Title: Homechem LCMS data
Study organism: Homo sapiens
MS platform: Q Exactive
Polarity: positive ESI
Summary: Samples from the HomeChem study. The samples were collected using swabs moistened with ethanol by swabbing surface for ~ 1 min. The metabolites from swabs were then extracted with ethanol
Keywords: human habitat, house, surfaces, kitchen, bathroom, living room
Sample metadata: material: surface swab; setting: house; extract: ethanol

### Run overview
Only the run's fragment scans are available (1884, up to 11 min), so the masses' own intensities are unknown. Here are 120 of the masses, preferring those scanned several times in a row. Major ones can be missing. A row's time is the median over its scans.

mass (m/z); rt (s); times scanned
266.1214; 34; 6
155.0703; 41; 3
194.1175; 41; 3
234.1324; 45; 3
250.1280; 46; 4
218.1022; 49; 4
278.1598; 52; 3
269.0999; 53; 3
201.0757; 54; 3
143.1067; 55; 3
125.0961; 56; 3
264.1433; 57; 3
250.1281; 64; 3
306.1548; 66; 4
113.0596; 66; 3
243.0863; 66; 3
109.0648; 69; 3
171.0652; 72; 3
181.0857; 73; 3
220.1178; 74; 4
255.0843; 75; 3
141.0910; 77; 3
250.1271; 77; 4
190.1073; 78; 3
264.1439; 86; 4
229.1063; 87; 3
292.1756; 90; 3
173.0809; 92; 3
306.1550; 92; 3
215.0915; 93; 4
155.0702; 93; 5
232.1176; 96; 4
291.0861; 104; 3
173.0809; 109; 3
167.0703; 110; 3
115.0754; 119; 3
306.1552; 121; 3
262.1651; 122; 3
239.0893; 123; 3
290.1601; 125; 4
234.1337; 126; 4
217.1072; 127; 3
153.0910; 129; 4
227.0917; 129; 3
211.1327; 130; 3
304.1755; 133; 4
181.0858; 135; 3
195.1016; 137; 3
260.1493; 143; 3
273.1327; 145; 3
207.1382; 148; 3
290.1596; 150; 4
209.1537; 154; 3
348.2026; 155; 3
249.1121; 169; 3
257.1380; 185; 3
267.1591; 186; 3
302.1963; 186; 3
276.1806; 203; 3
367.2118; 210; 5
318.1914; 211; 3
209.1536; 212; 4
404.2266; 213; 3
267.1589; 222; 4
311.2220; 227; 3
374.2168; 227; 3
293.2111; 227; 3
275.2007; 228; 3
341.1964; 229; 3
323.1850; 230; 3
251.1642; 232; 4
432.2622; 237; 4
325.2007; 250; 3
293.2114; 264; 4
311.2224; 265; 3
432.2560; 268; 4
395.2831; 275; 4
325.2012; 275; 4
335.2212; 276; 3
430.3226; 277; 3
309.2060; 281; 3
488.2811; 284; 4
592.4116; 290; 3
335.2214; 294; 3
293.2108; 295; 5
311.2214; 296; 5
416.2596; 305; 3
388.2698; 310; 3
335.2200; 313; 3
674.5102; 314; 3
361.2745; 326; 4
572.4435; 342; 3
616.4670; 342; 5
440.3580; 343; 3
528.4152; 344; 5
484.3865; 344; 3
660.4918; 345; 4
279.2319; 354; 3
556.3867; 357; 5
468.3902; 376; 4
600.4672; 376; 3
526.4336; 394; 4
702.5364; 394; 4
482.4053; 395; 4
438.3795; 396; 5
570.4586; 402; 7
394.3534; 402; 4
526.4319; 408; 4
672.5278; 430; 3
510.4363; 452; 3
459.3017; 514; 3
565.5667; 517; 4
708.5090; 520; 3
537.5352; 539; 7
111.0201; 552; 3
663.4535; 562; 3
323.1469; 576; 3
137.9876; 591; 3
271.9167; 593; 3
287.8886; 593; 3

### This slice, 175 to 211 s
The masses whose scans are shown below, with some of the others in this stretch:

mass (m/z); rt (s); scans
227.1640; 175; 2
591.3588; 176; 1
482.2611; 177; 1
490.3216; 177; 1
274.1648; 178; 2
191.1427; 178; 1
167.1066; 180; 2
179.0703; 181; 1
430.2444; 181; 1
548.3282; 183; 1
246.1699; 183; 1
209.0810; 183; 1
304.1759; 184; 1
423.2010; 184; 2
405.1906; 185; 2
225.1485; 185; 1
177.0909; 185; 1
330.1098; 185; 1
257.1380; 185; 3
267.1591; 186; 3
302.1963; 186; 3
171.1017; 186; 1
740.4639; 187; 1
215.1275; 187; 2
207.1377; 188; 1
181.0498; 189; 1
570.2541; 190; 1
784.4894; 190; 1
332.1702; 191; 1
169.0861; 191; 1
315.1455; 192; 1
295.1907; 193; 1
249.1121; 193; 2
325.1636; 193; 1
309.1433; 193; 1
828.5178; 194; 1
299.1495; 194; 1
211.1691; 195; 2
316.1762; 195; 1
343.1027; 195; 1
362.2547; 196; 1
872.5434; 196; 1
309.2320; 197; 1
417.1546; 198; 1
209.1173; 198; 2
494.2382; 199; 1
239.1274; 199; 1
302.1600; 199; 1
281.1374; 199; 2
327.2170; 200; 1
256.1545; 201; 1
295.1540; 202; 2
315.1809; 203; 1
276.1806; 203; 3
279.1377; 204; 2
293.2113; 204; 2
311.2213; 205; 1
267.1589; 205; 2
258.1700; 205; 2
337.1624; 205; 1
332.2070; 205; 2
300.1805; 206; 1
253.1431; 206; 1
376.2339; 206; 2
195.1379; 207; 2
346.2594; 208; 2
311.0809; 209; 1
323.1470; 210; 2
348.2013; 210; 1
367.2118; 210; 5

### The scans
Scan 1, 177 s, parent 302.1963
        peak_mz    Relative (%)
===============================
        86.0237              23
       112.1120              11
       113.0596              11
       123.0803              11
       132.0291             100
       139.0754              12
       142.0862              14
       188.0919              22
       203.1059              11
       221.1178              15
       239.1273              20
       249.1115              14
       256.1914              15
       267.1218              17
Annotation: Ion C15H28NO5+, likely [M+H]+ of C15H27NO5; structure open.
Peak assignments: 86.0237: C3H4NO2+; 112.1120: C7H14N+; 113.0596: C6H9O2+; 132.0291: C4H6NO4+; 139.0754: C8H11O2+; 142.0862: C7H12NO2+; 188.0919: C8H14NO4+; 203.1059: C13H15O2+; 221.1178: C13H17O3+; 239.1273: C13H19O4+; 256.1914: C14H26NO3+ loss of CH2O2

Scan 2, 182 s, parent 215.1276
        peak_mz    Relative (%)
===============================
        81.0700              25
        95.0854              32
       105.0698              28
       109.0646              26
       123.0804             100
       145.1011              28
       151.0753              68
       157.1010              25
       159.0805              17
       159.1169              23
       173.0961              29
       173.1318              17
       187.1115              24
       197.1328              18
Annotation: The ion is C11H19O4+. Possibly formed in the source.
Peak assignments: 81.0700: C6H9+; 95.0854: C7H11+; 105.0698: C8H9+; 109.0646: C7H9O+; 151.0753: C9H11O2+

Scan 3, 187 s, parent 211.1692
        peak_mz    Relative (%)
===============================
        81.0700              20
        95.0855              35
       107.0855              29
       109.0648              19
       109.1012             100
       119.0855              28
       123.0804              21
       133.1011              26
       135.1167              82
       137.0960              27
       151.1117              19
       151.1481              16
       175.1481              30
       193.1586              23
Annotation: The ion is C13H23O2+.
Peak assignments: 81.0700: C6H9+; 95.0855: C7H11+; 107.0855: C8H11+; 109.0648: C7H9O+; 109.1012: C8H13+; 133.1011: C10H13+; 135.1167: C10H15+ loss of C3H8O2; 137.0960: C9H13O+ loss of C4H10O; 151.1117: C10H15O+ loss of C3H8O; 151.1481: C11H19+ loss of C2H4O2; 175.1481: C13H19+ loss of 2 H2O; 193.1586: C13H21O+ loss of H2O

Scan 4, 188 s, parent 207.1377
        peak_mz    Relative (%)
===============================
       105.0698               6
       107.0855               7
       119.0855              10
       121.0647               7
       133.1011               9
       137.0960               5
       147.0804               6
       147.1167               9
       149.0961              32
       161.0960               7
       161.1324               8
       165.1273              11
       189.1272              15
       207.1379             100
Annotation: The ion is C13H19O2+.
Peak assignments: 105.0698: C8H9+; 107.0855: C8H11+; 119.0855: C9H11+ loss of C4H8O2; 121.0647: C8H9O+ loss of C5H10O; 133.1011: C10H13+ loss of C3H6O2; 137.0960: C9H13O+ loss of C4H6O; 147.0804: C10H11O+ loss of C3H8O; 147.1167: C11H15+ loss of C2H4O2; 149.0961: C10H13O+ loss of C3H6O; 161.0960: C11H13O+ loss of C2H6O; 161.1324: C12H17+ loss of CH2O2; 165.1273: C11H17O+ loss of C2H2O; 189.1272: C13H17O+ loss of H2O; 207.1379: C13H19O2+ (precursor)

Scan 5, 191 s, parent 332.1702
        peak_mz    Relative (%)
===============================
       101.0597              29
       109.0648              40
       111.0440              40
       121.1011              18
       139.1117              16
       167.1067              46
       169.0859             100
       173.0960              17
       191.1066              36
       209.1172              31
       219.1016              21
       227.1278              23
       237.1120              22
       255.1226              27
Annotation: Ion C15H26NO7+, likely [M+NH4]+ of C15H22O7; structure open.
Peak assignments: 101.0597: C5H9O2+; 109.0648: C7H9O+; 111.0440: C6H7O2+; 139.1117: C9H15O+; 167.1067: C10H15O2+; 169.0859: C9H13O3+; 173.0960: C12H13O+; 191.1066: C12H15O2+; 209.1172: C12H17O3+; 219.1016: C13H15O3+; 227.1278: C12H19O4+; 237.1120: C13H17O4+; 255.1226: C13H19O5+ loss of C2H7NO2

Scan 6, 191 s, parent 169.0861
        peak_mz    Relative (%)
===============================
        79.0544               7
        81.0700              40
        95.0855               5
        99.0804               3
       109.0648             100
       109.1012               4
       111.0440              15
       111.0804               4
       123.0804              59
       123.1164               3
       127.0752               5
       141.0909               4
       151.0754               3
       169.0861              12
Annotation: Level 3: related to the [M+H-H2O]+ ion of Vanylglycol, COc1cc(C(O)CO)ccc1O, with +H2 (+2.0157 Da). That gives C9H13O3+. The link is tentative.
Peak assignments: 79.0544: C6H7+ loss of C3H6O3; 81.0700: C6H9+ loss of C3H4O3; 109.0648: C7H9O+ loss of C2H4O2; 111.0440: C6H7O2+ loss of C3H6O; 127.0752: C7H11O2+ loss of C2H2O; 151.0754: C9H11O2+ loss of H2O; 169.0861: C9H13O3+ (precursor)

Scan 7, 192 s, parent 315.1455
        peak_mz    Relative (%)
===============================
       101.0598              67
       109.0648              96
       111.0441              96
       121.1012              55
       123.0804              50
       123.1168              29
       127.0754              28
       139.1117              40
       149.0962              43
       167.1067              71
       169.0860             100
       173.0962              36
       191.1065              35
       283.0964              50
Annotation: Ion C15H23O7+, likely [M+H]+ of C15H22O7; structure open.
Peak assignments: 101.0598: C5H9O2+; 109.0648: C7H9O+; 111.0441: C6H7O2+; 123.1168: C9H15+; 127.0754: C7H11O2+; 139.1117: C9H15O+; 149.0962: C10H13O+; 167.1067: C10H15O2+; 169.0860: C9H13O3+; 173.0962: C12H13O+; 191.1065: C12H15O2+

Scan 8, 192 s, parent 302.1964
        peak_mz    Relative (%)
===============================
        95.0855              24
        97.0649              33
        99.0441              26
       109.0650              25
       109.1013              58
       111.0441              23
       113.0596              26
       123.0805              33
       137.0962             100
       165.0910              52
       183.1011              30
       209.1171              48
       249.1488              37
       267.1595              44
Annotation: Ion C15H28NO5+, likely [M+NH4]+ of C15H24O5; structure open.
Peak assignments: 95.0855: C7H11+; 97.0649: C6H9O+; 99.0441: C5H7O2+; 109.0650: C7H9O+; 109.1013: C8H13+; 111.0441: C6H7O2+; 113.0596: C6H9O2+; 137.0962: C9H13O+; 165.0910: C10H13O2+; 183.1011: C10H15O3+; 209.1171: C12H17O3+; 249.1488: C15H21O3+ loss of 2 H2O + NH3; 267.1595: C15H23O4+ loss of H2O + NH3

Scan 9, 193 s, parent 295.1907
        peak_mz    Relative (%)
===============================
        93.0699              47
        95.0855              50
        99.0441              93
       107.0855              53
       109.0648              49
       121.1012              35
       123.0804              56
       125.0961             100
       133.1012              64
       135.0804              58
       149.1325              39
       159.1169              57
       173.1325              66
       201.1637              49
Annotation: Ion C17H27O4+, likely [M+H]+ of C17H26O4; structure open.
Peak assignments: 93.0699: C7H9+; 95.0855: C7H11+; 99.0441: C5H7O2+; 107.0855: C8H11+; 109.0648: C7H9O+; 125.0961: C8H13O+; 133.1012: C10H13+; 135.0804: C9H11O+; 149.1325: C11H17+; 159.1169: C12H15+; 173.1325: C13H17+; 201.1637: C15H21+ loss of C2H6O4

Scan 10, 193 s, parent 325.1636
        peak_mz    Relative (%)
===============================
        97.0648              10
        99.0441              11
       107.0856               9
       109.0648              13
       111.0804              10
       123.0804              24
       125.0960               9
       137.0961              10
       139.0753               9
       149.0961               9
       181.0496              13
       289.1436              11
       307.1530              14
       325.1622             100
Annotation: Ion C15H26NaO6+, likely [M+Na]+ of C15H26O6; structure open.
Peak assignments: 97.0648: C6H9O+; 99.0441: C5H7O2+; 107.0856: C8H11+; 109.0648: C7H9O+; 111.0804: C7H11O+; 125.0960: C8H13O+; 137.0961: C9H13O+; 139.0753: C8H11O2+; 149.0961: C10H13O+; 325.1622: C15H26NaO6+ (precursor)

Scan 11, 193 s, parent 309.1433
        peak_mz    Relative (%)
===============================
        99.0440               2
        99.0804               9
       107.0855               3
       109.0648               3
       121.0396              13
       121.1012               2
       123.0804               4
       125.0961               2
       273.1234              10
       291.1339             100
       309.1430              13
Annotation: Ion C15H21N2O5+, likely [M+H]+ of C15H20N2O5; structure open.
Peak assignments: 99.0804: C6H11O+; 121.0396: C6H5N2O+; 273.1234: C15H17N2O3+ loss of 2 H2O; 291.1339: C15H19N2O4+ loss of H2O; 309.1430: C15H21N2O5+ (precursor)

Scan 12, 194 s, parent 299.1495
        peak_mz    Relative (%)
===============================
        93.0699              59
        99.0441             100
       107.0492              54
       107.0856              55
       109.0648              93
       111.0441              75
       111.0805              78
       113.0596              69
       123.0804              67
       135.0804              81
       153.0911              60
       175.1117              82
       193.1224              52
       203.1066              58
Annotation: The ion is C15H23O6+.
Peak assignments: 93.0699: C7H9+; 99.0441: C5H7O2+; 107.0492: C7H7O+; 107.0856: C8H11+; 109.0648: C7H9O+; 111.0441: C6H7O2+; 111.0805: C7H11O+; 113.0596: C6H9O2+; 135.0804: C9H11O+; 153.0911: C9H13O2+; 175.1117: C12H15O+; 193.1224: C12H17O2+; 203.1066: C13H15O2+

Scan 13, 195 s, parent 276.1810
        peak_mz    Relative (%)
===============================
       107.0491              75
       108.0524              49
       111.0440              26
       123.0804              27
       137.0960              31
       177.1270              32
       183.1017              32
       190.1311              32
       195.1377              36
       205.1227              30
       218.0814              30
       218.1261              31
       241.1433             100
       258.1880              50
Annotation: The ion is C13H26NO5+. Another ion of the same compound would help confirm this.
Peak assignments: 107.0491: C7H7O+; 111.0440: C6H7O2+; 137.0960: C9H13O+; 177.1270: C12H17O+; 183.1017: C10H15O3+; 195.1377: C12H19O2+; 205.1227: C13H17O2+; 241.1433: C13H21O4+ loss of H2O + NH3

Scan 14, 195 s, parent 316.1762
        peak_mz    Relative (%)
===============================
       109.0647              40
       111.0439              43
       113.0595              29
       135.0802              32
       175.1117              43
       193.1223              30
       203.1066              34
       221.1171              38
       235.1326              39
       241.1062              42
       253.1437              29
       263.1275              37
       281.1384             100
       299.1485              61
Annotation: Ion C15H26NO6+, likely [M+NH4]+ of C15H22O6; structure open.
Peak assignments: 109.0647: C7H9O+; 111.0439: C6H7O2+; 113.0595: C6H9O2+; 135.0802: C9H11O+; 175.1117: C12H15O+; 193.1223: C12H17O2+; 203.1066: C13H15O2+; 221.1171: C13H17O3+; 235.1326: C14H19O3+; 241.1062: C12H17O5+ loss of C3H9NO; 253.1437: C14H21O4+ loss of CH5NO2; 263.1275: C15H19O4+ loss of 2 H2O + NH3; 281.1384: C15H21O5+ loss of H2O + NH3; 299.1485: C15H23O6+ loss of NH3

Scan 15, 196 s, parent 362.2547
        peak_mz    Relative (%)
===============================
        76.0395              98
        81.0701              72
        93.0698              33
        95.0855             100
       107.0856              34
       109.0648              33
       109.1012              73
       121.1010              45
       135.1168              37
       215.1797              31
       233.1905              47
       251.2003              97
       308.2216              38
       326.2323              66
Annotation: Ion C18H36NO6+, likely [M+H]+ of C18H35NO6; structure open. Likely class: Carboxylic acids and derivatives.
Peak assignments: 76.0395: C2H6NO2+; 81.0701: C6H9+; 93.0698: C7H9+; 95.0855: C7H11+; 107.0856: C8H11+; 109.0648: C7H9O+; 109.1012: C8H13+; 135.1168: C10H15+; 215.1797: C16H23+; 233.1905: C16H25O+; 251.2003: C16H27O2+; 308.2216: C18H30NO3+ loss of 3 H2O; 326.2323: C18H32NO4+ loss of 2 H2O
Structure candidates for C18H35NO6 [M+H]+, most likely first: O=C(O)CNC(=O)CCCCCCCC(O)C(O)CCCCCCO (in silico): 16%; something else: 84%

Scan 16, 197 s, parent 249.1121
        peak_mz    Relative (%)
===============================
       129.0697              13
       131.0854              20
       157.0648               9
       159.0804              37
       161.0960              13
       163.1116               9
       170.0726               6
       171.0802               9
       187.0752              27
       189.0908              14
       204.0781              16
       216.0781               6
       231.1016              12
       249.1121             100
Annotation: The ion is C14H17O4+.
Peak assignments: 129.0697: C10H9+; 131.0854: C10H11+; 157.0648: C11H9O+ loss of C3H8O3; 159.0804: C11H11O+ loss of C3H6O3; 161.0960: C11H13O+ loss of C3H4O3; 163.1116: C11H15O+ loss of C3H2O3; 170.0726: C12H10O+•; 171.0802: C12H11O+ loss of C2H6O3; 187.0752: C12H11O2+ loss of C2H6O2; 189.0908: C12H13O2+ loss of C2H4O2; 204.0781: C12H12O3+•; 216.0781: C13H12O3+•; 231.1016: C14H15O3+ loss of H2O; 249.1121: C14H17O4+ (precursor)

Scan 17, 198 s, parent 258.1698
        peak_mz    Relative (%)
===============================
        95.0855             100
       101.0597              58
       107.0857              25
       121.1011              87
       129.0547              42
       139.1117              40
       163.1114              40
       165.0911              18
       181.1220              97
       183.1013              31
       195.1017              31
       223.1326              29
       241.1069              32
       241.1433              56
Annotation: The ion is C13H24NO4+.
Peak assignments: 95.0855: C7H11+; 101.0597: C5H9O2+; 107.0857: C8H11+; 129.0547: C6H9O3+; 139.1117: C9H15O+; 163.1114: C11H15O+; 165.0911: C10H13O2+; 181.1220: C11H17O2+ loss of C2H7NO2; 183.1013: C10H15O3+ loss of C3H9NO; 195.1017: C11H15O3+; 223.1326: C13H19O3+ loss of H2O + NH3; 241.1433: C13H21O4+ loss of NH3

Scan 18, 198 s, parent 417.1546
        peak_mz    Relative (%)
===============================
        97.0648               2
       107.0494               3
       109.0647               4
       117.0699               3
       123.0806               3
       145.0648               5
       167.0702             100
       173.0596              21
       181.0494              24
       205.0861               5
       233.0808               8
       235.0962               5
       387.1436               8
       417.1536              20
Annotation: The ion is C22H25O8+. Likely class: Furanoid lignans.
Peak assignments: 145.0648: C10H9O+; 167.0702: C9H11O3+; 173.0596: C11H9O2+; 181.0494: C9H9O4+; 205.0861: C12H13O3+; 233.0808: C13H13O4+; 235.0962: C13H15O4+; 387.1436: C21H23O7+ loss of CH2O; 417.1536: C22H25O8+ (precursor)
Structure candidates for C22H26O9 [M+H-H2O]+, most likely first: Ciwujiatone, COc1cc(C(=O)C2COC(c3cc(OC)c(O)c(OC)c3)C2CO)cc(OC)c1O: 34%; something else: 66%

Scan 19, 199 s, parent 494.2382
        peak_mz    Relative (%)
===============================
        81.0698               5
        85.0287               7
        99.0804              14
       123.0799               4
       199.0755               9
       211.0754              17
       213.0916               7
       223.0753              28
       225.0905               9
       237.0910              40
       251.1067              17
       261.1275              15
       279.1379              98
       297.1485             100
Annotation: Ion C25H36NO9+, likely [M+NH4]+ of C25H32O9; structure open.
Peak assignments: 81.0698: C6H9+; 85.0287: C4H5O2+; 99.0804: C6H11O+; 199.0755: C13H11O2+; 211.0754: C14H11O2+; 213.0916: C14H13O2+; 223.0753: C15H11O2+; 225.0905: C15H13O2+; 237.0910: C16H13O2+; 251.1067: C17H15O2+; 261.1275: C19H17O+; 297.1485: C19H21O3+

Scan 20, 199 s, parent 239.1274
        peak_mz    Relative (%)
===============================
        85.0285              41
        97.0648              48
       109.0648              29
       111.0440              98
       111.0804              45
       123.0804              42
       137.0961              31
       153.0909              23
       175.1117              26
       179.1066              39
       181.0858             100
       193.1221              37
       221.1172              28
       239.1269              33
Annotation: The ion is C13H19O4+.
Peak assignments: 85.0285: C4H5O2+; 97.0648: C6H9O+; 109.0648: C7H9O+; 111.0440: C6H7O2+; 111.0804: C7H11O+; 137.0961: C9H13O+; 153.0909: C9H13O2+ loss of C4H6O2; 175.1117: C12H15O+ loss of CH2O2 + H2O; 179.1066: C11H15O2+ loss of C2H4O2; 181.0858: C10H13O3+ loss of C3H6O; 193.1221: C12H17O2+ loss of CH2O2; 221.1172: C13H17O3+ loss of H2O; 239.1269: C13H19O4+ (precursor)

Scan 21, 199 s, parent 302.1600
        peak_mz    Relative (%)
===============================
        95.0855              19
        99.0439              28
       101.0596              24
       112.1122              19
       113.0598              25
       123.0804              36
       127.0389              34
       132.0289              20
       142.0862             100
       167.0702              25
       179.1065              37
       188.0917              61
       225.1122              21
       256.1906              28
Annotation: The ion is C14H24NO6+.
Peak assignments: 95.0855: C7H11+; 99.0439: C5H7O2+; 101.0596: C5H9O2+; 113.0598: C6H9O2+; 127.0389: C6H7O3+; 167.0702: C9H11O3+; 179.1065: C11H15O2+; 188.0917: C8H14NO4+; 225.1122: C12H17O4+ loss of C2H7NO2

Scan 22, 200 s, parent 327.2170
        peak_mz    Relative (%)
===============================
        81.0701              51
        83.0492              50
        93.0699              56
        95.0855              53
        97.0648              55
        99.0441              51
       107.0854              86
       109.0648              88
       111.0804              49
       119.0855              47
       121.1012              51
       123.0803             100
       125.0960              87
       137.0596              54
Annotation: Ion C18H31O5+, likely [M+H]+ of C18H30O5; structure open.
Peak assignments: 81.0701: C6H9+; 83.0492: C5H7O+; 93.0699: C7H9+; 95.0855: C7H11+; 97.0648: C6H9O+; 99.0441: C5H7O2+; 107.0854: C8H11+; 109.0648: C7H9O+; 111.0804: C7H11O+; 119.0855: C9H11+; 125.0960: C8H13O+; 137.0596: C8H9O2+

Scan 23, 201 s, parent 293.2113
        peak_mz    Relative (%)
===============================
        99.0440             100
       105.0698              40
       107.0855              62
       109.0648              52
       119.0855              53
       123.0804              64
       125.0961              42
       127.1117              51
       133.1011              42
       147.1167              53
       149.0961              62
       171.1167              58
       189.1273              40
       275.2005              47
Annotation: The ion is C18H29O3+.
Peak assignments: 99.0440: C5H7O2+; 105.0698: C8H9+; 107.0855: C8H11+; 109.0648: C7H9O+; 119.0855: C9H11+; 125.0961: C8H13O+; 127.1117: C8H15O+; 133.1011: C10H13+; 147.1167: C11H15+; 149.0961: C10H13O+; 189.1273: C13H17O+; 275.2005: C18H27O2+ loss of H2O

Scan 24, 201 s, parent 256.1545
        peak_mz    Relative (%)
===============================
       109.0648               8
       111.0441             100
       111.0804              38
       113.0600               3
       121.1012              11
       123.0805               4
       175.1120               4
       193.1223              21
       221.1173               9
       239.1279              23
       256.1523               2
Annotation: The ion is C13H22NO4+.
Peak assignments: 109.0648: C7H9O+; 111.0441: C6H7O2+; 111.0804: C7H11O+; 193.1223: C12H17O2+ loss of CH5NO2; 221.1173: C13H17O3+ loss of H2O + NH3; 239.1279: C13H19O4+ loss of NH3; 256.1523: C13H22NO4+ (precursor)

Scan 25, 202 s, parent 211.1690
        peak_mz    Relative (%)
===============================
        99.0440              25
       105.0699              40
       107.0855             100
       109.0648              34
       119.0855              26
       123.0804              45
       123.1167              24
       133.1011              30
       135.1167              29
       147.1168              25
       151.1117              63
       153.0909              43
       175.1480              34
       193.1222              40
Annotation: Ion C13H23O2+, likely [M+H]+ of C13H22O2; structure open.
Peak assignments: 99.0440: C5H7O2+; 105.0699: C8H9+; 107.0855: C8H11+; 109.0648: C7H9O+; 123.1167: C9H15+ loss of C4H8O2; 133.1011: C10H13+; 135.1167: C10H15+ loss of C3H8O2; 147.1168: C11H15+; 151.1117: C10H15O+ loss of C3H8O; 153.0909: C9H13O2+ loss of C4H10; 175.1480: C13H19+ loss of 2 H2O

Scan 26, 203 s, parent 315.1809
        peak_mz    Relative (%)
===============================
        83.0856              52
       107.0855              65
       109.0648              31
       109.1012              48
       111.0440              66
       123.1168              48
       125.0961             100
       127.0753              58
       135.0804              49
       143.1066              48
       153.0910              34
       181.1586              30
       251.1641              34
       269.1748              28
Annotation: The ion is C16H27O6+.
Peak assignments: 83.0856: C6H11+; 107.0855: C8H11+; 109.0648: C7H9O+; 109.1012: C8H13+; 111.0440: C6H7O2+; 123.1168: C9H15+; 125.0961: C8H13O+; 127.0753: C7H11O2+; 135.0804: C9H11O+; 143.1066: C8H15O2+; 153.0910: C9H13O2+; 181.1586: C12H21O+; 251.1641: C15H23O3+ loss of CH2O2 + H2O; 269.1748: C15H25O4+ loss of CH2O2

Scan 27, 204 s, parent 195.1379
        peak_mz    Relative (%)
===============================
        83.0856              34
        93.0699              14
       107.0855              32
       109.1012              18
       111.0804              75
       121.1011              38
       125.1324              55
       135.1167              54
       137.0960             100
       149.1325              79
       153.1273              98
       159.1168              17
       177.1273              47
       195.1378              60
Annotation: The ion is C12H19O2+.
Peak assignments: 83.0856: C6H11+; 93.0699: C7H9+; 107.0855: C8H11+ loss of C4H8O2; 109.1012: C8H13+ loss of C4H6O2; 111.0804: C7H11O+ loss of C5H8O; 125.1324: C9H17+ loss of C3H2O2; 135.1167: C10H15+ loss of C2H4O2; 137.0960: C9H13O+ loss of C3H6O; 149.1325: C11H17+ loss of CH2O2; 153.1273: C10H17O+ loss of C2H2O; 159.1168: C12H15+ loss of 2 H2O; 177.1273: C12H17O+ loss of H2O; 195.1378: C12H19O2+ (precursor)

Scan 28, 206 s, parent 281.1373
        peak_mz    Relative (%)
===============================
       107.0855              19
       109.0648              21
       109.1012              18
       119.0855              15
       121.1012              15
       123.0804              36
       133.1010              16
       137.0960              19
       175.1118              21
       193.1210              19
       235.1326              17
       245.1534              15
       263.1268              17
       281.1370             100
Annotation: Ion C15H21O5+, likely [M+H]+ of C15H20O5; structure open.
Peak assignments: 107.0855: C8H11+; 109.0648: C7H9O+; 109.1012: C8H13+; 119.0855: C9H11+; 133.1010: C10H13+; 137.0960: C9H13O+; 175.1118: C12H15O+; 235.1326: C14H19O3+ loss of CH2O2; 263.1268: C15H19O4+ loss of H2O; 281.1370: C15H21O5+ (precursor)
Structure candidates for C15H20O5 [M+H]+, most likely first: Phaseic acid, CC(C=CC1(O)C2(C)COC1(C)CC(=O)C2)=CC(=O)O: 19%; something else: 81%

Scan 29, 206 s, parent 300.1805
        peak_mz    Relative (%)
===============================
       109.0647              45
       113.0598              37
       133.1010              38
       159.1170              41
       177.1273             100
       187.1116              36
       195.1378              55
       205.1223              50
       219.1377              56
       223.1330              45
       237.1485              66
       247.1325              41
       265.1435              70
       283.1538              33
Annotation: The ion is C15H26NO5+.
Peak assignments: 109.0647: C7H9O+; 113.0598: C6H9O2+; 133.1010: C10H13+; 159.1170: C12H15+; 177.1273: C12H17O+; 187.1116: C13H15O+; 195.1378: C12H19O2+; 205.1223: C13H17O2+; 219.1377: C14H19O2+; 223.1330: C13H19O3+ loss of C2H7NO2; 237.1485: C14H21O3+ loss of CH5NO2; 247.1325: C15H19O3+ loss of 2 H2O + NH3; 265.1435: C15H21O4+ loss of H2O + NH3; 283.1538: C15H23O5+ loss of NH3

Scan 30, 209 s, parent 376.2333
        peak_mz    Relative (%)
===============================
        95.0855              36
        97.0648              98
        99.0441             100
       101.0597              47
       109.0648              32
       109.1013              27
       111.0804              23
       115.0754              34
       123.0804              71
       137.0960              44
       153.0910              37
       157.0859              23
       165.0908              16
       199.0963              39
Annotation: Ion C18H34NO7+, likely [M+NH4]+ of C18H30O7; structure open.
Peak assignments: 95.0855: C7H11+; 97.0648: C6H9O+; 99.0441: C5H7O2+; 101.0597: C5H9O2+; 109.0648: C7H9O+; 109.1013: C8H13+; 111.0804: C7H11O+; 115.0754: C6H11O2+; 137.0960: C9H13O+; 153.0910: C9H13O2+; 157.0859: C8H13O3+; 165.0908: C10H13O2+; 199.0963: C10H15O4+

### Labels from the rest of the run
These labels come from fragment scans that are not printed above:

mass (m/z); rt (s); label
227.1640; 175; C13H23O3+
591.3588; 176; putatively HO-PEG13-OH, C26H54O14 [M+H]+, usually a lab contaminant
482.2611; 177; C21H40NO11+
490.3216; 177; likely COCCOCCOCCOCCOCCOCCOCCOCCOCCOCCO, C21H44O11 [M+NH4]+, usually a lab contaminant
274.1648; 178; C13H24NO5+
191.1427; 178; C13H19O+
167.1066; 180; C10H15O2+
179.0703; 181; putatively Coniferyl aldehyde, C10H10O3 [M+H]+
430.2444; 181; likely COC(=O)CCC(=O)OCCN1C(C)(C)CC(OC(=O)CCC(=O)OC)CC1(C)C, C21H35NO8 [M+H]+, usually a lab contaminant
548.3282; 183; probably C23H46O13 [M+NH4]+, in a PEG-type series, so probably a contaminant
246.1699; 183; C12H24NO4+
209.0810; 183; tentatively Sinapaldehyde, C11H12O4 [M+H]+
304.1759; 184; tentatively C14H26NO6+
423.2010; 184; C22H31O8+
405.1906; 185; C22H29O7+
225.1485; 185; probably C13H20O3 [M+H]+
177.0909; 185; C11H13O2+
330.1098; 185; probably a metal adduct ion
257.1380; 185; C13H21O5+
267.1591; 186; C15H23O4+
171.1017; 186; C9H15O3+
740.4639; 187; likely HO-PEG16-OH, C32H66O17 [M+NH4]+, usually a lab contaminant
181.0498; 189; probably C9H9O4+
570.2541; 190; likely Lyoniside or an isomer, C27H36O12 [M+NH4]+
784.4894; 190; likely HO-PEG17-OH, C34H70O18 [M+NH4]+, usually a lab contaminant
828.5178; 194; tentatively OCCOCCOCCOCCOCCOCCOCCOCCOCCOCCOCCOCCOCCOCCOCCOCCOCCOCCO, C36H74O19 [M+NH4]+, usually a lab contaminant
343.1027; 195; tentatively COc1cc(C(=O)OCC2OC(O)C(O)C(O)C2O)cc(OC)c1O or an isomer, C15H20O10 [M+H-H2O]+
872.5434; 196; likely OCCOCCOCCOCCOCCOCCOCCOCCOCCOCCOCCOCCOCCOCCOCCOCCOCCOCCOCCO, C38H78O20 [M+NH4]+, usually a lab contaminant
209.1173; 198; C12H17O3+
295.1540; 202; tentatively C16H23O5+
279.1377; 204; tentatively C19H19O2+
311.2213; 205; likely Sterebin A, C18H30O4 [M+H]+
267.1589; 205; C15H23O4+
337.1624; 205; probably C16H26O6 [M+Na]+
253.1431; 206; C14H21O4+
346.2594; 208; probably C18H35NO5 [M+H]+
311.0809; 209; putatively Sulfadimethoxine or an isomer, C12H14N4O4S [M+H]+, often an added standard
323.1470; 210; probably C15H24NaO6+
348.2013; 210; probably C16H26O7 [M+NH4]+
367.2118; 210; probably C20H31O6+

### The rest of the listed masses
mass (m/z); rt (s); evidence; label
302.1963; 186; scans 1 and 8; probably C15H27NO5 [M+H]+
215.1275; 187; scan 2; C11H19O4+
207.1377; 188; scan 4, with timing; probably [M+H-H2O]+ of the molecule that gives 225.1485 (C13H20O3)
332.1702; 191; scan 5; probably C15H22O7 [M+NH4]+
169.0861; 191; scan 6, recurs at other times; C9H13O3+ (perhaps background, or a peak's tail)
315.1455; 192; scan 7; probably C15H22O7 [M+H]+
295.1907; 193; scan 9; probably C17H26O4 [M+H]+
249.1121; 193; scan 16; C14H17O4+
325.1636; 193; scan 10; probably C15H26O6 [M+Na]+
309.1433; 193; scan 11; probably C15H20N2O5 [M+H]+
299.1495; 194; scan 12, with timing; probably [M+H]+ of the molecule that gives 316.1762 (C15H22O6)
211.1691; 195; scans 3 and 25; probably C13H22O2 [M+H]+
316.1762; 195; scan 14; probably C15H22O6 [M+NH4]+
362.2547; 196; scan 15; probably C18H35NO6 [M+H]+
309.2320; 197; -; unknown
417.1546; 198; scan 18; C22H25O8+
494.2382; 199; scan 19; probably C25H32O9 [M+NH4]+
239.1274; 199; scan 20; C13H19O4+
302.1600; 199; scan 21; C14H24NO6+
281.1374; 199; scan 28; probably C15H20O5 [M+H]+
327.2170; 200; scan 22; probably C18H30O5 [M+H]+
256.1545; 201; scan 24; C13H22NO4+
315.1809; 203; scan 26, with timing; probably [M+H]+ of the molecule that gives 337.1624 (C16H26O6)
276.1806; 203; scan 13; probably C13H26NO5+
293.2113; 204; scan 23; C18H29O3+
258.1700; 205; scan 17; C13H24NO4+
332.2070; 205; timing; probably [M+NH4]+ of the molecule that gives 337.1624 (C16H26O6)
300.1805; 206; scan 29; C15H26NO5+
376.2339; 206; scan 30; probably C18H30O7 [M+NH4]+
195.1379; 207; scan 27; C12H19O2+

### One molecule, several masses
- At 185 s, 2 masses probably come from one molecule, C13H20O3: 225.1485 [M+H]+ and 207.1377 [M+H-H2O]+.
- At 195 s, 2 masses probably come from one molecule, C15H22O6: 316.1762 [M+NH4]+ and 299.1495 [M+H]+.
- At 205 s, 3 masses probably come from one molecule, C16H26O6: 337.1624 [M+Na]+, 315.1809 [M+H]+ and 332.2070 [M+NH4]+.